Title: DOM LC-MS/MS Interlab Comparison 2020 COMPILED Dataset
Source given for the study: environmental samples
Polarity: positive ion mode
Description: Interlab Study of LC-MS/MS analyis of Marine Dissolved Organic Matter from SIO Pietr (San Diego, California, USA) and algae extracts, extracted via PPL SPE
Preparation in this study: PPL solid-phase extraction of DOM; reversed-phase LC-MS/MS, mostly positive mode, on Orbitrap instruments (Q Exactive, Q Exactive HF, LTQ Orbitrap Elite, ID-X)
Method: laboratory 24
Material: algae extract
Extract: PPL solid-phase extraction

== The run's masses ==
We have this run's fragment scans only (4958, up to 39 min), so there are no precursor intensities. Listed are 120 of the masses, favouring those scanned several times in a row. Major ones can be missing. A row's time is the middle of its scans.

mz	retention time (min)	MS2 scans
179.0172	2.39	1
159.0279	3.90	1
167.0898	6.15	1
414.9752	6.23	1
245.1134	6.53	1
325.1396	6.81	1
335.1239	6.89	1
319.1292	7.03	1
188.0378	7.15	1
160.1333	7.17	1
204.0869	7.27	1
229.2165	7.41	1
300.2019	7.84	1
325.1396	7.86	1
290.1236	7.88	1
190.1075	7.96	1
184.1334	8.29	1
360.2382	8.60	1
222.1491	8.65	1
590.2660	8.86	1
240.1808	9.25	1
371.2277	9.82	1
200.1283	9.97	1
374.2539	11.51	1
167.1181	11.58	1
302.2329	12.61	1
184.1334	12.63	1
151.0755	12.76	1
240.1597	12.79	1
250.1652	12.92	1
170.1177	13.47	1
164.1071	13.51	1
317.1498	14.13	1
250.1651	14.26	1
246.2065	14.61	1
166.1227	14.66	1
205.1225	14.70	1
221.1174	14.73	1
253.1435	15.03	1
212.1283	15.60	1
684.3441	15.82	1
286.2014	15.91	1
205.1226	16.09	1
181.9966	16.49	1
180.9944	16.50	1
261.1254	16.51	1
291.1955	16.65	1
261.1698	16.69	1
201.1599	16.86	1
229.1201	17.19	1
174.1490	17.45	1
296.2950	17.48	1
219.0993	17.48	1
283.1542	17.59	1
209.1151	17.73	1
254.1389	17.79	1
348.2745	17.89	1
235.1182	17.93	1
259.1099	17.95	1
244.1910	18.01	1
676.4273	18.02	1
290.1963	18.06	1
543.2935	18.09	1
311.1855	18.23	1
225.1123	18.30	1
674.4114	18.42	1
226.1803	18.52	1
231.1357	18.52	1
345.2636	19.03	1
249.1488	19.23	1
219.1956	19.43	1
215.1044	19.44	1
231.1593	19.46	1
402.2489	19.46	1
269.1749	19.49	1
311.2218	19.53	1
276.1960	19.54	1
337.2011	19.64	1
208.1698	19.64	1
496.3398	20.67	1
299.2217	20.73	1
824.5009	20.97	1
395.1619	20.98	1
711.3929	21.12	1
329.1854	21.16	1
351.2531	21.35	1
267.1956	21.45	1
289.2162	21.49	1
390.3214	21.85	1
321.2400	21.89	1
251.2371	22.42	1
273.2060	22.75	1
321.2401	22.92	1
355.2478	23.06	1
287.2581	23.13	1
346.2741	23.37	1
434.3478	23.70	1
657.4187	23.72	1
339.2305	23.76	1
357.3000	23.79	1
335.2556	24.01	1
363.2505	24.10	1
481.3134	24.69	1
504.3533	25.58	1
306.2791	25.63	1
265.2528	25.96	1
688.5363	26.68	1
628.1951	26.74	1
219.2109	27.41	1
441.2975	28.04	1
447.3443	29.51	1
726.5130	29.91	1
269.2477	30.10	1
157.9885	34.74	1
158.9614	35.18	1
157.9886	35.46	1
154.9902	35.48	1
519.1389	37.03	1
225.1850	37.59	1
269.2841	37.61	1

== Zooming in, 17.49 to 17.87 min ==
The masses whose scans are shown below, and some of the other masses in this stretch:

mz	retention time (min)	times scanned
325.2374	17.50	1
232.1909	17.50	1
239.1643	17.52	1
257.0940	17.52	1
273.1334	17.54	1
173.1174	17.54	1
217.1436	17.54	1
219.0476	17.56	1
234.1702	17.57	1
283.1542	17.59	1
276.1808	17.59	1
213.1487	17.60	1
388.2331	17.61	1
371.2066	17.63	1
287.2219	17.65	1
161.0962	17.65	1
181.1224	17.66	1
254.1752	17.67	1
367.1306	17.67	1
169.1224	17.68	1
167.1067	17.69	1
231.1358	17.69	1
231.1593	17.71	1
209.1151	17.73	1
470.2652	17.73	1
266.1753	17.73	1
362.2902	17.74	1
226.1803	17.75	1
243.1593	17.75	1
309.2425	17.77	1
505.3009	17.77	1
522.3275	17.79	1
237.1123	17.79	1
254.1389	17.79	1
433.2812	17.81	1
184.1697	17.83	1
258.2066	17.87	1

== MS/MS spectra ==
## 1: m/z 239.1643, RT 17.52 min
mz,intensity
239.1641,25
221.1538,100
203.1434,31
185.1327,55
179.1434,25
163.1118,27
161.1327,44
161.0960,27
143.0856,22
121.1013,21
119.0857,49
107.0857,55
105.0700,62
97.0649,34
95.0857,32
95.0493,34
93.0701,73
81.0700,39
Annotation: Ion formula C14H23O3+; adduct and structure open.
Peak assignments:
  m/z 239.1641 C14H23O3+ precursor
  m/z 221.1538 C14H21O2+ (loss of H2O)
  m/z 203.1434 C14H19O+ (loss of 2 H2O)
  m/z 185.1327 C14H17+ (loss of 3 H2O)
  m/z 179.1434 C12H19O+ (loss of C2H4O2)
  m/z 163.1118 C11H15O+ (loss of C3H8O2)
  m/z 161.1327 C12H17+ (loss of C2H6O3)
  m/z 161.0960 C11H13O+
  m/z 143.0856 C11H11+
  m/z 119.0857 C9H11+ (loss of C5H12O3)
  m/z 107.0857 C8H11+ (loss of C6H12O3)
  m/z 105.0700 C8H9+ (loss of C6H14O3)
  m/z 97.0649 C6H9O+ (loss of C8H14O2)
  m/z 95.0857 C7H11+ (loss of C7H12O3)
  m/z 95.0493 C6H7O+ (loss of C8H16O2)
  m/z 93.0701 C7H9+ (loss of C7H14O3)
  m/z 81.0700 C6H9+ (loss of C8H14O3)

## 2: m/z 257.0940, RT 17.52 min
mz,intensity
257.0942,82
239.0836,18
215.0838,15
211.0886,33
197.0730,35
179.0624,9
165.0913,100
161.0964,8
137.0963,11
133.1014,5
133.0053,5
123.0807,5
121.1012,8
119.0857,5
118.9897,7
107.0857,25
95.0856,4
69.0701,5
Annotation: Ion formula C13H18ClO3+; adduct and structure open.
Peak assignments:
  m/z 257.0942 C13H18ClO3+ precursor
  m/z 239.0836 C13H16ClO2+ (loss of H2O)
  m/z 215.0838 C11H16ClO2+ (loss of C2H2O)
  m/z 211.0886 C12H16ClO+ (loss of CH2O2)
  m/z 197.0730 C11H14ClO+ (loss of C2H4O2)
  m/z 179.0624 C11H12Cl+ (loss of C2H6O3)
  m/z 165.0913 C10H13O2+ (loss of C3H5ClO)
  m/z 161.0964 C11H13O+ (loss of C2H5ClO2)
  m/z 137.0963 C9H13O+ (loss of C4H5ClO2)
  m/z 133.1014 C10H13+ (loss of C3H5ClO3)
  m/z 133.0053 C5H6ClO2+ (loss of C8H12O)
  m/z 123.0807 C8H11O+ (loss of C5H7ClO2)
  m/z 119.0857 C9H11+ (loss of C4H7ClO3)
  m/z 118.9897 C4H4ClO2+ (loss of C9H14O)
  m/z 107.0857 C8H11+ (loss of C5H7ClO3)
  m/z 95.0856 C7H11+ (loss of C6H7ClO3)
  m/z 69.0701 C5H9+ (loss of C8H9ClO3)

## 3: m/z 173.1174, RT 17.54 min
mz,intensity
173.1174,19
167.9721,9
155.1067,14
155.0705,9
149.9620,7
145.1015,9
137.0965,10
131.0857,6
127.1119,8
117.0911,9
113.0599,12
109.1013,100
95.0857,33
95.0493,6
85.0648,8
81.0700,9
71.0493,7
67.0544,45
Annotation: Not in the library, but it fragments like FA 9:2 offset by +18.0106 = +H2O. Ion formula C9H17O3+. The scaffold is a hypothesis.
Peak assignments:
  m/z 173.1174 C9H17O3+ precursor
  m/z 155.1067 C9H15O2+ (loss of H2O)
  m/z 137.0965 C9H13O+ (loss of 2 H2O)
  m/z 127.1119 C8H15O+ (loss of CH2O2)
  m/z 117.0911 C6H13O2+ (loss of C3H4O)
  m/z 113.0599 C6H9O2+ (loss of C3H8O)
  m/z 109.1013 C8H13+ (loss of CH2O2 + H2O)
  m/z 95.0857 C7H11+ (loss of C2H6O3)
  m/z 95.0493 C6H7O+
  m/z 85.0648 C5H9O+ (loss of C4H8O2)
  m/z 81.0700 C6H9+ (loss of C3H8O3)
  m/z 71.0493 C4H7O+ (loss of C5H10O2)
  m/z 67.0544 C5H7+ (loss of C4H10O3)

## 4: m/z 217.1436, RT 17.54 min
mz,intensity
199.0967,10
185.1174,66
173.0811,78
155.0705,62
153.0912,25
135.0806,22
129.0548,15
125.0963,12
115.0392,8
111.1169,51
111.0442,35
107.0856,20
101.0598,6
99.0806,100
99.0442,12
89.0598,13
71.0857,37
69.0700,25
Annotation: Likely formula C11H20O4 ([M+H]+, ion C11H21O4+).
Peak assignments:
  m/z 185.1174 C10H17O3+ (loss of CH4O)
  m/z 173.0811 C8H13O4+ (loss of C3H8)
  m/z 155.0705 C8H11O3+
  m/z 153.0912 C9H13O2+
  m/z 135.0806 C9H11O+
  m/z 129.0548 C6H9O3+ (loss of C5H12O)
  m/z 125.0963 C8H13O+ (loss of C3H8O3)
  m/z 115.0392 C5H7O3+ (loss of C6H14O)
  m/z 111.1169 C8H15+ (loss of C3H6O4)
  m/z 111.0442 C6H7O2+
  m/z 107.0856 C8H11+
  m/z 101.0598 C5H9O2+ (loss of C6H12O2)
  m/z 99.0806 C6H11O+ (loss of C5H10O3)
  m/z 99.0442 C5H7O2+ (loss of C6H14O2)
  m/z 89.0598 C4H9O2+ (loss of C7H12O2)
  m/z 71.0857 C5H11+ (loss of C6H10O4)
  m/z 69.0700 C5H9+ (loss of C6H12O4)

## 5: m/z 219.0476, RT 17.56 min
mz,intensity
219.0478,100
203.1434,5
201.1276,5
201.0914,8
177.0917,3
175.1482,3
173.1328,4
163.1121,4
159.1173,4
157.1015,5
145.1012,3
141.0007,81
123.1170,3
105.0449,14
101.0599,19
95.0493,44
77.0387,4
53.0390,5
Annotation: Best structure, with high confidence: Diphenylsulfone, O=S(=O)(c1ccccc1)c1ccccc1 (C12H10O2S, [M+H]+). Class: Benzene and substituted derivatives.
Candidates for C12H10O2S [M+H]+, with the chance of each:
  Diphenylsulfone, O=S(=O)(c1ccccc1)c1ccccc1 (0.90)
  none of these (0.10)
Peak assignments:
  m/z 219.0478 C12H11O2S+ precursor
  m/z 141.0007 C6H5O2S+ (loss of C6H6)
  m/z 95.0493 C6H7O+ (loss of C6H4OS)
  m/z 77.0387 C6H5+ phenyl
  m/z 53.0390 C4H5+ (loss of C8H6O2S)

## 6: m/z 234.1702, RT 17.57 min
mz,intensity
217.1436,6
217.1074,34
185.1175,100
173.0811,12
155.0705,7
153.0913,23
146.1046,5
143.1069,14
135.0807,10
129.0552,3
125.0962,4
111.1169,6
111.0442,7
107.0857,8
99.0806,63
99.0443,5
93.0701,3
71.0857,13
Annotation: Likely formula C11H20O4 ([M+NH4]+, ion C11H24NO4+).
Peak assignments:
  m/z 217.1436 C11H21O4+ (loss of NH3)
  m/z 185.1175 C10H17O3+
  m/z 153.0913 C9H13O2+
  m/z 143.1069 C8H15O2+ (loss of C3H9NO2)
  m/z 135.0807 C9H11O+
  m/z 125.0962 C8H13O+
  m/z 111.1169 C8H15+ (loss of C3H9NO4)
  m/z 111.0442 C6H7O2+
  m/z 107.0857 C8H11+
  m/z 99.0806 C6H11O+ (loss of C5H13NO3)
  m/z 99.0443 C5H7O2+
  m/z 71.0857 C5H11+ (loss of C6H13NO4)

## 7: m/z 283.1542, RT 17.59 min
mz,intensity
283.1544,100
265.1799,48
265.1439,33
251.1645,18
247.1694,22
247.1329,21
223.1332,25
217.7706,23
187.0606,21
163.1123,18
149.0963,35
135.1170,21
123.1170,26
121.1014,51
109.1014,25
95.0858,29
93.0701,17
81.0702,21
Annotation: Likely formula C15H22O5 ([M+H]+, ion C15H23O5+).
Peak assignments:
  m/z 283.1544 C15H23O5+ precursor
  m/z 265.1439 C15H21O4+ (loss of H2O)
  m/z 247.1329 C15H19O3+ (loss of 2 H2O)
  m/z 223.1332 C13H19O3+ (loss of C2H4O2)
  m/z 187.0606 C8H11O5+ (loss of C7H12)
  m/z 163.1123 C11H15O+ (loss of C4H8O4)
  m/z 149.0963 C10H13O+ (loss of C5H10O4)
  m/z 135.1170 C10H15+ (loss of C5H8O5)
  m/z 123.1170 C9H15+ (loss of C6H8O5)
  m/z 109.1014 C8H13+ (loss of C7H10O5)
  m/z 95.0858 C7H11+ (loss of C8H12O5)
  m/z 93.0701 C7H9+ (loss of C8H14O5)
  m/z 81.0702 C6H9+

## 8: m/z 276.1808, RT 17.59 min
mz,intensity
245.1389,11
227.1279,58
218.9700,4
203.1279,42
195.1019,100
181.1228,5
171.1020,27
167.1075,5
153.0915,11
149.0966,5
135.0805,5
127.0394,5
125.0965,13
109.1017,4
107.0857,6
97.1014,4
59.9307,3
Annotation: Likely formula C13H22O5 ([M+NH4]+, ion C13H26NO5+). Class: Keto acids and derivatives.
Candidates for C13H22O5 [M+NH4]+, with the chance of each:
  dimethyl 3-oxoundecanedioate, COC(=O)CCCCCCCC(=O)CC(=O)OC (0.43)
  none of these (0.57)
Peak assignments:
  m/z 245.1389 C12H21O5+ (loss of CH5N)
  m/z 227.1279 C12H19O4+
  m/z 203.1279 C10H19O4+ (loss of C3H7NO)
  m/z 195.1019 C11H15O3+
  m/z 181.1228 C11H17O2+
  m/z 171.1020 C9H15O3+ (loss of C4H11NO2)
  m/z 167.1075 C10H15O2+
  m/z 149.0966 C10H13O+
  m/z 135.0805 C9H11O+
  m/z 127.0394 C6H7O3+
  m/z 125.0965 C8H13O+ (loss of C5H13NO4)
  m/z 109.1017 C8H13+ (loss of C5H13NO5)
  m/z 107.0857 C8H11+
  m/z 97.1014 C7H13+ (loss of C6H13NO5)

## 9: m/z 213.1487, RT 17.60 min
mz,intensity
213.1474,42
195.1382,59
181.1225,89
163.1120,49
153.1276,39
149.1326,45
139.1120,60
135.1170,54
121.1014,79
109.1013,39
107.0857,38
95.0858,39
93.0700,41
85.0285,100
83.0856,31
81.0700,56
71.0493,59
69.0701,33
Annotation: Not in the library, but it fragments like Methyl jasmonate (CCC=CCC1C(=O)CCC1CC(=O)OC) offset by -12.0000 = -C. Likely C12H20O3, observed as [M+H]+. The link is tentative.
Peak assignments:
  m/z 213.1474 C12H21O3+ precursor
  m/z 195.1382 C12H19O2+ (loss of H2O)
  m/z 181.1225 C11H17O2+ (loss of CH4O)
  m/z 163.1120 C11H15O+
  m/z 153.1276 C10H17O+ (loss of C2H4O2)
  m/z 149.1326 C11H17+ (loss of CH2O2 + H2O)
  m/z 139.1120 C9H15O+ (loss of C3H6O2)
  m/z 135.1170 C10H15+ (loss of C2H6O3)
  m/z 109.1013 C8H13+ (loss of C4H8O3)
  m/z 107.0857 C8H11+ (loss of C4H10O3)
  m/z 95.0858 C7H11+ (loss of C5H10O3)
  m/z 93.0700 C7H9+ (loss of C5H12O3)
  m/z 83.0856 C6H11+ (loss of C6H10O3)
  m/z 81.0700 C6H9+ (loss of C6H12O3)
  m/z 71.0493 C4H7O+ (loss of C8H14O2)
  m/z 69.0701 C5H9+ (loss of C7H12O3)

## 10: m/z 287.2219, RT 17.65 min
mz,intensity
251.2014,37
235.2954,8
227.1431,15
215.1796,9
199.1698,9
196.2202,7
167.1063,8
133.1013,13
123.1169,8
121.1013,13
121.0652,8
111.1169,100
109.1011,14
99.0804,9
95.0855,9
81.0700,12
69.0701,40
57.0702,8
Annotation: Likely formula C16H30O4 ([M+H]+, ion C16H31O4+).
Candidates for C16H30O4 [M+H]+, with the chance of each:
  2,2,4-Trimethyl-1,3-pentadienol diisobutyrate, CC(C)C(=O)OCC(C)(C)C(OC(=O)C(C)C)C(C)C (0.44)
  none of these (0.56)
Peak assignments:
  m/z 251.2014 C16H27O2+ (loss of 2 H2O)
  m/z 215.1796 C16H23+
  m/z 199.1698 C12H23O2+ (loss of C4H8O2)
  m/z 133.1013 C10H13+
  m/z 123.1169 C9H15+ (loss of C7H16O4)
  m/z 121.0652 C8H9O+
  m/z 111.1169 C8H15+ (loss of C8H16O4)
  m/z 109.1011 C8H13+ (loss of C8H18O4)
  m/z 99.0804 C6H11O+ (loss of C10H20O3)
  m/z 95.0855 C7H11+ (loss of C9H20O4)
  m/z 81.0700 C6H9+
  m/z 69.0701 C5H9+
  m/z 57.0702 C4H9+

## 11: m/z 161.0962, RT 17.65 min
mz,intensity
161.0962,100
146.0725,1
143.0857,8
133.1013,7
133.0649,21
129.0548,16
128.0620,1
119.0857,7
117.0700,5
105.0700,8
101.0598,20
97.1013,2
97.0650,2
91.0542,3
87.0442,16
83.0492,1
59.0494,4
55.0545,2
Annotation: Ion formula C11H13O+; adduct and structure open.
Peak assignments:
  m/z 161.0962 C11H13O+ precursor
  m/z 143.0857 C11H11+ (loss of H2O)
  m/z 133.1013 C10H13+ (loss of CO)
  m/z 133.0649 C9H9O+ (loss of C2H4)
  m/z 119.0857 C9H11+ (loss of C2H2O)
  m/z 117.0700 C9H9+ (loss of C2H4O)
  m/z 105.0700 C8H9+ (loss of C3H4O)
  m/z 97.0650 C6H9O+ (loss of C5H4)
  m/z 91.0542 C7H7+ (loss of C4H6O)
  m/z 83.0492 C5H7O+ (loss of C6H6)
  m/z 59.0494 C3H7O+ (loss of C8H6)
  m/z 55.0545 C4H7+ (loss of C7H6O)

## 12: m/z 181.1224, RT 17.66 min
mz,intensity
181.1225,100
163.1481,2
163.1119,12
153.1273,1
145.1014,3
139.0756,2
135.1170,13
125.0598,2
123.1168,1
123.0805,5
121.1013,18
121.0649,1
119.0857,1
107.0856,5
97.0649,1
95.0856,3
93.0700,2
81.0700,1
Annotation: Putatively Dihydroactinidiolide (C11H16O2, [M+H]+): CC1(C)CCCC2(C)OC(=O)C=C12.
Peak assignments:
  m/z 181.1225 C11H17O2+ precursor
  m/z 163.1119 C11H15O+ (loss of H2O)
  m/z 153.1273 C10H17O+ (loss of CO)
  m/z 145.1014 C11H13+ (loss of 2 H2O)
  m/z 139.0756 C8H11O2+ (loss of C3H6)
  m/z 135.1170 C10H15+ (loss of CH2O2)
  m/z 125.0598 C7H9O2+ (loss of C4H8)
  m/z 123.0805 C8H11O+ (loss of C3H6O)
  m/z 121.0649 C8H9O+ (loss of C3H8O)
  m/z 119.0857 C9H11+ (loss of C2H6O2)
  m/z 107.0856 C8H11+ (loss of C3H6O2)
  m/z 97.0649 C6H9O+ (loss of C5H8O)
  m/z 95.0856 C7H11+ (loss of C4H6O2)
  m/z 93.0700 C7H9+ (loss of C4H8O2)
  m/z 81.0700 C6H9+ (loss of C5H8O2)

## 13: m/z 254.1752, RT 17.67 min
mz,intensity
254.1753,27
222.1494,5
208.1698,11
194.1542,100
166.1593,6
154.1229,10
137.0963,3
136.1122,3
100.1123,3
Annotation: Ion formula C14H24NO3+; adduct and structure open.
Peak assignments:
  m/z 254.1753 C14H24NO3+ precursor
  m/z 222.1494 C13H20NO2+ (loss of CH4O)
  m/z 208.1698 C13H22NO+ (loss of CH2O2)
  m/z 194.1542 C12H20NO+ (loss of C2H4O2)
  m/z 166.1593 C11H20N+ (loss of C3H4O3)
  m/z 154.1229 C9H16NO+ (loss of C5H8O2)

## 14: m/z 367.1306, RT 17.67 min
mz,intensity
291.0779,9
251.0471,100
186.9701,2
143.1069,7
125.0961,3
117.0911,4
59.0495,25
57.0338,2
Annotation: Likely formula C18H23O6P ([M+H]+, ion C18H24O6P+). Class: Organic phosphoric acids and derivatives.
Peak assignments:
  m/z 291.0779 C15H16O4P+ (loss of C3H8O2)
  m/z 251.0471 C12H12O4P+ (loss of C6H12O2)
  m/z 143.1069 C8H15O2+
  m/z 117.0911 C6H13O2+
  m/z 59.0495 C3H7O+

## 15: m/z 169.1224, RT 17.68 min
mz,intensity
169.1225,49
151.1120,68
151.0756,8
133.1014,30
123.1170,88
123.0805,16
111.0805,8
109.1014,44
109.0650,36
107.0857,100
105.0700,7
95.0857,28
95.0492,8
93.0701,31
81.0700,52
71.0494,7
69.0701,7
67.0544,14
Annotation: Ion formula C10H17O2+; adduct and structure open.
Peak assignments:
  m/z 169.1225 C10H17O2+ precursor
  m/z 151.1120 C10H15O+ (loss of H2O)
  m/z 133.1014 C10H13+ (loss of 2 H2O)
  m/z 123.1170 C9H15+ (loss of CH2O2)
  m/z 123.0805 C8H11O+ (loss of C2H6O)
  m/z 111.0805 C7H11O+ (loss of C3H6O)
  m/z 109.1014 C8H13+ (loss of C2H4O2)
  m/z 109.0650 C7H9O+ (loss of C3H8O)
  m/z 107.0857 C8H11+ (loss of C2H6O2)
  m/z 105.0700 C8H9+
  m/z 95.0857 C7H11+ (loss of C3H6O2)
  m/z 95.0492 C6H7O+ (loss of C4H10O)
  m/z 93.0701 C7H9+ (loss of C3H8O2)
  m/z 81.0700 C6H9+ (loss of C4H8O2)
  m/z 71.0494 C4H7O+ (loss of C6H10O)
  m/z 69.0701 C5H9+ (loss of C5H8O2)
  m/z 67.0544 C5H7+ (loss of C5H10O2)

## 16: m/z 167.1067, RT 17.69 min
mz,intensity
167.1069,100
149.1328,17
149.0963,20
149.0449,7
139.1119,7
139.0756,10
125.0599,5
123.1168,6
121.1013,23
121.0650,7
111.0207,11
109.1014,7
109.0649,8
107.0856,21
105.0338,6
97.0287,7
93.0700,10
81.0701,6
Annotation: Likely formula C10H14O2 ([M+H]+, ion C10H15O2+).
Peak assignments:
  m/z 167.1069 C10H15O2+ precursor
  m/z 149.0963 C10H13O+ (loss of H2O)
  m/z 139.1119 C9H15O+ (loss of CO)
  m/z 139.0756 C8H11O2+ (loss of C2H4)
  m/z 125.0599 C7H9O2+ (loss of C3H6)
  m/z 123.1168 C9H15+ (loss of CO2)
  m/z 121.0650 C8H9O+ (loss of C2H6O)
  m/z 109.1014 C8H13+ (loss of C2H2O2)
  m/z 109.0649 C7H9O+ (loss of C3H6O)
  m/z 107.0856 C8H11+ (loss of C2H4O2)
  m/z 105.0338 C7H5O+
  m/z 97.0287 C5H5O2+ (loss of C5H10)
  m/z 93.0700 C7H9+ (loss of C3H6O2)
  m/z 81.0701 C6H9+ (loss of C4H6O2)

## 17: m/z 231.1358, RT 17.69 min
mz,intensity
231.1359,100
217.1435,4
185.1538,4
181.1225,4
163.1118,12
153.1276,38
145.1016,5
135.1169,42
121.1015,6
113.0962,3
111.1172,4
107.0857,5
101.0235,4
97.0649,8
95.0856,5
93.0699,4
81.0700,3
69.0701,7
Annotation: Likely formula C13H20O2 ([M+Na]+, ion C13H20NaO2+). Another ion of the same compound would help confirm this.
Peak assignments:
  m/z 231.1359 C13H20NaO2+ precursor
  m/z 181.1225 C11H17O2+ (loss of C2H3Na)
  m/z 163.1118 C11H15O+ (loss of C2H5NaO)
  m/z 153.1276 C10H17O+ (loss of C3H3NaO)
  m/z 145.1016 C11H13+
  m/z 135.1169 C10H15+ (loss of C3H5NaO2)
  m/z 113.0962 C7H13O+ (loss of C6H7NaO)
  m/z 111.1172 C8H15+ (loss of C5H5NaO2)
  m/z 107.0857 C8H11+ (loss of C5H9NaO2)
  m/z 97.0649 C6H9O+ (loss of C7H11NaO)
  m/z 95.0856 C7H11+ (loss of C6H9NaO2)
  m/z 93.0699 C7H9+ (loss of C6H11NaO2)
  m/z 81.0700 C6H9+ (loss of C7H11NaO2)
  m/z 69.0701 C5H9+ (loss of C8H11NaO2)

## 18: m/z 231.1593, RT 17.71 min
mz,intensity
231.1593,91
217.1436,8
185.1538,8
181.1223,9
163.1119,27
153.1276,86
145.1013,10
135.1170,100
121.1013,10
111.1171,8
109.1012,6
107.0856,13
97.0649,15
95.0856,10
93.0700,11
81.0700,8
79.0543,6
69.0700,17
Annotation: Tentatively 11-methoxy-11-oxoundecanoic acid, COC(=O)CCCCCCCCCC(=O)O or a related isomer (C12H22O4, [M+H]+).
Candidates for C12H22O4 [M+H]+, with the chance of each:
  11-methoxy-11-oxoundecanoic acid, COC(=O)CCCCCCCCCC(=O)O (0.11)
  Dodecanedioic acid, O=C(O)CCCCCCCCCCC(=O)O (0.11)
  none of these (0.78)
Peak assignments:
  m/z 231.1593 C12H23O4+ precursor
  m/z 217.1436 C11H21O4+ (loss of CH2)
  m/z 185.1538 C11H21O2+ (loss of CH2O2)
  m/z 181.1223 C11H17O2+
  m/z 163.1119 C11H15O+
  m/z 153.1276 C10H17O+ (loss of C2H6O3)
  m/z 145.1013 C11H13+
  m/z 135.1170 C10H15+
  m/z 111.1171 C8H15+ (loss of C4H8O4)
  m/z 109.1012 C8H13+ (loss of C4H10O4)
  m/z 107.0856 C8H11+
  m/z 97.0649 C6H9O+ (loss of C6H14O3)
  m/z 95.0856 C7H11+ (loss of C5H12O4)
  m/z 93.0700 C7H9+
  m/z 81.0700 C6H9+ (loss of C6H14O4)
  m/z 79.0543 C6H7+
  m/z 69.0700 C5H9+ (loss of C7H14O4)

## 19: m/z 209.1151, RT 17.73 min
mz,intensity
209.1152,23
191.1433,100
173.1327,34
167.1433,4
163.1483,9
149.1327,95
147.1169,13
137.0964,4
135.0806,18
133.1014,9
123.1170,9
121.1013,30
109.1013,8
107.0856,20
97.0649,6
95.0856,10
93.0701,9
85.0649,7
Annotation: Ion formula probably C10H18NaO3+. Some main peaks are unassigned, so the spectrum may be mixed.

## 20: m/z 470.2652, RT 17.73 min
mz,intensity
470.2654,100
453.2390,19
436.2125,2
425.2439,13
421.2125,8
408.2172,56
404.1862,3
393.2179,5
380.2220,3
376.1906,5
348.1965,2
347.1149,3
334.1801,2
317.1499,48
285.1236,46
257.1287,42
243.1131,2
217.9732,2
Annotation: Ion formula C26H36N3O5+; adduct and structure open.
Peak assignments:
  m/z 470.2654 C26H36N3O5+ precursor
  m/z 453.2390 C26H33N2O5+ (loss of NH3)
  m/z 425.2439 C25H33N2O4+ (loss of CH3NO)
  m/z 421.2125 C25H29N2O4+
  m/z 408.2172 C25H30NO4+ (loss of CH6N2O)
  m/z 393.2179 C24H29N2O3+ (loss of C2H7NO2)
  m/z 380.2220 C24H30NO3+ (loss of C2H6N2O2)
  m/z 376.1906 C24H26NO3+
  m/z 317.1499 C17H21N2O4+ (loss of C9H15NO)
  m/z 285.1236 C16H17N2O3+ (loss of C10H19NO2)
  m/z 257.1287 C15H17N2O2+
  m/z 243.1131 C14H15N2O2+

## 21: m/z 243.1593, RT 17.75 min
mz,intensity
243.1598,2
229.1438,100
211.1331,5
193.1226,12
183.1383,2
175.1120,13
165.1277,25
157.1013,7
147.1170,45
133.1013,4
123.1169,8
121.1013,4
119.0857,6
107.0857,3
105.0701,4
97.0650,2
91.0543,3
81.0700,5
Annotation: A weak lead: FA 12:2;O2 methyl ester, C13H22O4, [M+H]+.
Peak assignments:
  m/z 243.1598 C13H23O4+ precursor
  m/z 229.1438 C12H21O4+ (loss of CH2)
  m/z 211.1331 C12H19O3+ (loss of CH4O)
  m/z 193.1226 C12H17O2+
  m/z 175.1120 C12H15O+
  m/z 165.1277 C11H17O+ (loss of C2H6O3)
  m/z 157.1013 C12H13+
  m/z 147.1170 C11H15+
  m/z 133.1013 C10H13+
  m/z 123.1169 C9H15+ (loss of C4H8O4)
  m/z 119.0857 C9H11+
  m/z 105.0701 C8H9+
  m/z 81.0700 C6H9+ (loss of C7H14O4)

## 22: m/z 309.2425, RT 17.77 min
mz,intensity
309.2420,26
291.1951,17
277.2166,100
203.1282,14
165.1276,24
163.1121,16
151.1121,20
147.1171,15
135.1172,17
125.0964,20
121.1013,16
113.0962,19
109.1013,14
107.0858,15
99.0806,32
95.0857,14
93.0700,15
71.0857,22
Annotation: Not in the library, but it fragments like FA 18:3;O offset by +14.0157 = +CH2. That gives C19H32O3 ([M+H]+). The link is tentative.
Peak assignments:
  m/z 309.2420 C19H33O3+ precursor
  m/z 277.2166 C18H29O2+ (loss of CH4O)
  m/z 165.1276 C11H17O+ (loss of C8H16O2)
  m/z 163.1121 C11H15O+ (loss of C8H18O2)
  m/z 151.1121 C10H15O+ (loss of C9H18O2)
  m/z 147.1171 C11H15+ (loss of C8H18O3)
  m/z 135.1172 C10H15+ (loss of C9H18O3)
  m/z 125.0964 C8H13O+ (loss of C11H20O2)
  m/z 113.0962 C7H13O+ (loss of C12H20O2)
  m/z 109.1013 C8H13+
  m/z 107.0858 C8H11+
  m/z 99.0806 C6H11O+
  m/z 95.0857 C7H11+
  m/z 93.0700 C7H9+
  m/z 71.0857 C5H11+

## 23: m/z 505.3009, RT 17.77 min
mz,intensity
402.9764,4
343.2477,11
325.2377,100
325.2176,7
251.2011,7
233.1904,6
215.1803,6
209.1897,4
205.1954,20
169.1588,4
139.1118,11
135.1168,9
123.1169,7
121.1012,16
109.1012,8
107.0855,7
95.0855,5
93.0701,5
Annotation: Ion formula probably C25H45O10+.
Peak assignments:
  m/z 343.2477 C19H35O5+ (loss of C6H10O5)
  m/z 325.2377 C19H33O4+ (loss of C6H12O6)
  m/z 325.2176 C22H29O2+
  m/z 251.2011 C16H27O2+
  m/z 233.1904 C16H25O+
  m/z 215.1803 C16H23+
  m/z 209.1897 C14H25O+
  m/z 205.1954 C15H25+
  m/z 169.1588 C11H21O+
  m/z 139.1118 C9H15O+
  m/z 135.1168 C10H15+
  m/z 123.1169 C9H15+
  m/z 109.1012 C8H13+
  m/z 107.0855 C8H11+
  m/z 95.0855 C7H11+
  m/z 93.0701 C7H9+

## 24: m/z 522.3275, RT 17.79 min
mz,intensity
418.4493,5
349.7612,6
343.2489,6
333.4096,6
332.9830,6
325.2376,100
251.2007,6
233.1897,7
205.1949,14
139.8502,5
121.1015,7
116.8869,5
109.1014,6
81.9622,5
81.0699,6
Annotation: Likely formula C25H44O10 ([M+NH4]+, ion C25H48NO10+).
Peak assignments:
  m/z 343.2489 C19H35O5+ (loss of C6H13NO5)
  m/z 325.2376 C19H33O4+ (loss of C6H15NO6)
  m/z 251.2007 C16H27O2+
  m/z 233.1897 C16H25O+
  m/z 205.1949 C15H25+
  m/z 109.1014 C8H13+
  m/z 81.0699 C6H9+

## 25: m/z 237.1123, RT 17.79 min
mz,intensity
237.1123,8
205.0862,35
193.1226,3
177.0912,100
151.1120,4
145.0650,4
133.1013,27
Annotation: Ion formula C13H17O4+; adduct and structure open. Class: Benzene and substituted derivatives.
Peak assignments:
  m/z 237.1123 C13H17O4+ precursor
  m/z 205.0862 C12H13O3+ (loss of CH4O)
  m/z 177.0912 C11H13O2+ (loss of C2H4O2)
  m/z 133.1013 C10H13+ (loss of C3H4O4)

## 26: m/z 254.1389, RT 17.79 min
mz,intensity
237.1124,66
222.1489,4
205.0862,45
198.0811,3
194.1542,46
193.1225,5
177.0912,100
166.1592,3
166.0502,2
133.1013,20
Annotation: Ion formula C13H20NO4+; adduct and structure open.
Peak assignments:
  m/z 237.1124 C13H17O4+ (loss of NH3)
  m/z 205.0862 C12H13O3+
  m/z 193.1225 C12H17O2+ (loss of CH3NO2)
  m/z 177.0912 C11H13O2+ (loss of C2H7NO2)
  m/z 133.1013 C10H13+ (loss of C3H7NO4)

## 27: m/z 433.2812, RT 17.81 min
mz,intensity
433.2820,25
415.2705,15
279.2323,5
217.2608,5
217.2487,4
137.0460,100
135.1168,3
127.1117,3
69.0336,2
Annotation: Ion formula probably C23H37N4O4+.
Peak assignments:
  m/z 433.2820 C23H37N4O4+ precursor
  m/z 415.2705 C23H35N4O3+ (loss of H2O)
  m/z 279.2323 C18H31O2+ (loss of C5H6N4O2)
  m/z 137.0460 C5H5N4O+

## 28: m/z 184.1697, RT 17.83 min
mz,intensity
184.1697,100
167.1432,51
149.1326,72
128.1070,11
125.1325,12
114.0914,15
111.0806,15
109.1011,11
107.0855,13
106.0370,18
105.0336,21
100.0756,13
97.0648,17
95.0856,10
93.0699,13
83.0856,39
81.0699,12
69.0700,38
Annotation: Ion formula C11H22NO+; adduct and structure open.
Candidates for C11H23NO2 [M+H-H2O]+, with the chance of each:
  3-hydroxyundecanamide, CCCCCCCCC(O)CC(N)=O (0.05)
  none of these (0.95)
Peak assignments:
  m/z 184.1697 C11H22NO+ precursor
  m/z 167.1432 C11H19O+ (loss of NH3)
  m/z 149.1326 C11H17+ (loss of H2O + NH3)
  m/z 128.1070 C7H14NO+ (loss of C4H8)
  m/z 125.1325 C9H17+ (loss of C2H5NO)
  m/z 114.0914 C6H12NO+ (loss of C5H10)
  m/z 111.0806 C7H11O+ (loss of C4H11N)
  m/z 109.1011 C8H13+ (loss of C3H9NO)
  m/z 107.0855 C8H11+
  m/z 100.0756 C5H10NO+ (loss of C6H12)
  m/z 97.0648 C6H9O+ (loss of C5H13N)
  m/z 95.0856 C7H11+ (loss of C4H11NO)
  m/z 93.0699 C7H9+
  m/z 83.0856 C6H11+ (loss of C5H11NO)
  m/z 81.0699 C6H9+ (loss of C5H13NO)
  m/z 69.0700 C5H9+ (loss of C6H13NO)

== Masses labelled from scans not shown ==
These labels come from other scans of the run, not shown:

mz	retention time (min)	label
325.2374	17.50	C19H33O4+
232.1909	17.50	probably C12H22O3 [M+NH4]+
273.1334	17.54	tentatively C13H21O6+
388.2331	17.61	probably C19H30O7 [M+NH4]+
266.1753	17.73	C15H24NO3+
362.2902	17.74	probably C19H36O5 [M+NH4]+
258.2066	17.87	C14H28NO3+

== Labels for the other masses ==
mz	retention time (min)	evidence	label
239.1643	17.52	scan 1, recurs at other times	C14H23O3+ (perhaps background, or a peak's tail)
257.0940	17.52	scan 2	C13H18ClO3+
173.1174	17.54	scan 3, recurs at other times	C9H17O3+ (perhaps background, or a peak's tail)
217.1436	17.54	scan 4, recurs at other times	probably C11H20O4 [M+H]+ (perhaps background, or a peak's tail)
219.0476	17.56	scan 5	Diphenylsulfone, C12H10O2S [M+H]+, usually a lab contaminant
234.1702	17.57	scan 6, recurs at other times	probably C11H20O4 [M+NH4]+ (perhaps background, or a peak's tail)
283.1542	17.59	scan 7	probably C15H22O5 [M+H]+
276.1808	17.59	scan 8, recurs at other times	probably C13H22O5 [M+NH4]+ (perhaps background, or a peak's tail)
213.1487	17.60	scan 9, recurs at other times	probably C12H20O3 [M+H]+ (perhaps background, or a peak's tail)
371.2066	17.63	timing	probably [M+H]+ of the molecule that gives 388.2331 (C19H30O7)
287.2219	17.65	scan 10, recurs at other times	probably C16H30O4 [M+H]+ (perhaps background, or a peak's tail)
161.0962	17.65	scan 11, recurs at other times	C11H13O+ (perhaps background, or a peak's tail)
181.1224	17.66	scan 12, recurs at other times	putatively Dihydroactinidiolide, C11H16O2 [M+H]+ (perhaps background, or a peak's tail)
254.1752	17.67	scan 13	C14H24NO3+
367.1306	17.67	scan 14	probably C18H23O6P [M+H]+
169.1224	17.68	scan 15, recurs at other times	C10H17O2+ (perhaps background, or a peak's tail)
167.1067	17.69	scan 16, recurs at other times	probably C10H14O2 [M+H]+ (perhaps background, or a peak's tail)
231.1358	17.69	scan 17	probably C13H20O2 [M+Na]+
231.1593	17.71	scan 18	tentatively 11-methoxy-11-oxoundecanoic acid or an isomer, C12H22O4 [M+H]+
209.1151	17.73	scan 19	tentatively C10H18NaO3+ (the spectrum may be mixed)
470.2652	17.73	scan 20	C26H36N3O5+
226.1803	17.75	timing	probably [M+NH4]+ of the molecule that gives 231.1358 (C13H20O2)
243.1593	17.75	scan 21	tentatively FA 12:2;O2 methyl ester, C13H22O4 [M+H]+
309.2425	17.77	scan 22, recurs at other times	probably C19H32O3 [M+H]+ (perhaps background, or a peak's tail)
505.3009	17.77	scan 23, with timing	probably [M+H]+ of the molecule that gives 522.3275 (C25H44O10)
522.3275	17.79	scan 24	probably C25H44O10 [M+NH4]+
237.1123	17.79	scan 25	C13H17O4+
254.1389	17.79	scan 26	C13H20NO4+
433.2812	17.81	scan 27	tentatively C23H37N4O4+
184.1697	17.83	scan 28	C11H22NO+

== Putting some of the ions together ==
- At 17.61 min, 2 masses probably come from one molecule, C19H30O7: 388.2331 [M+NH4]+ and 371.2066 [M+H]+.
- At 17.69 min, 2 masses probably come from one molecule, C13H20O2: 231.1358 [M+Na]+ and 226.1803 [M+NH4]+.
- At 17.79 min, 2 masses probably come from one molecule, C25H44O10: 522.3275 [M+NH4]+ and 505.3009 [M+H]+.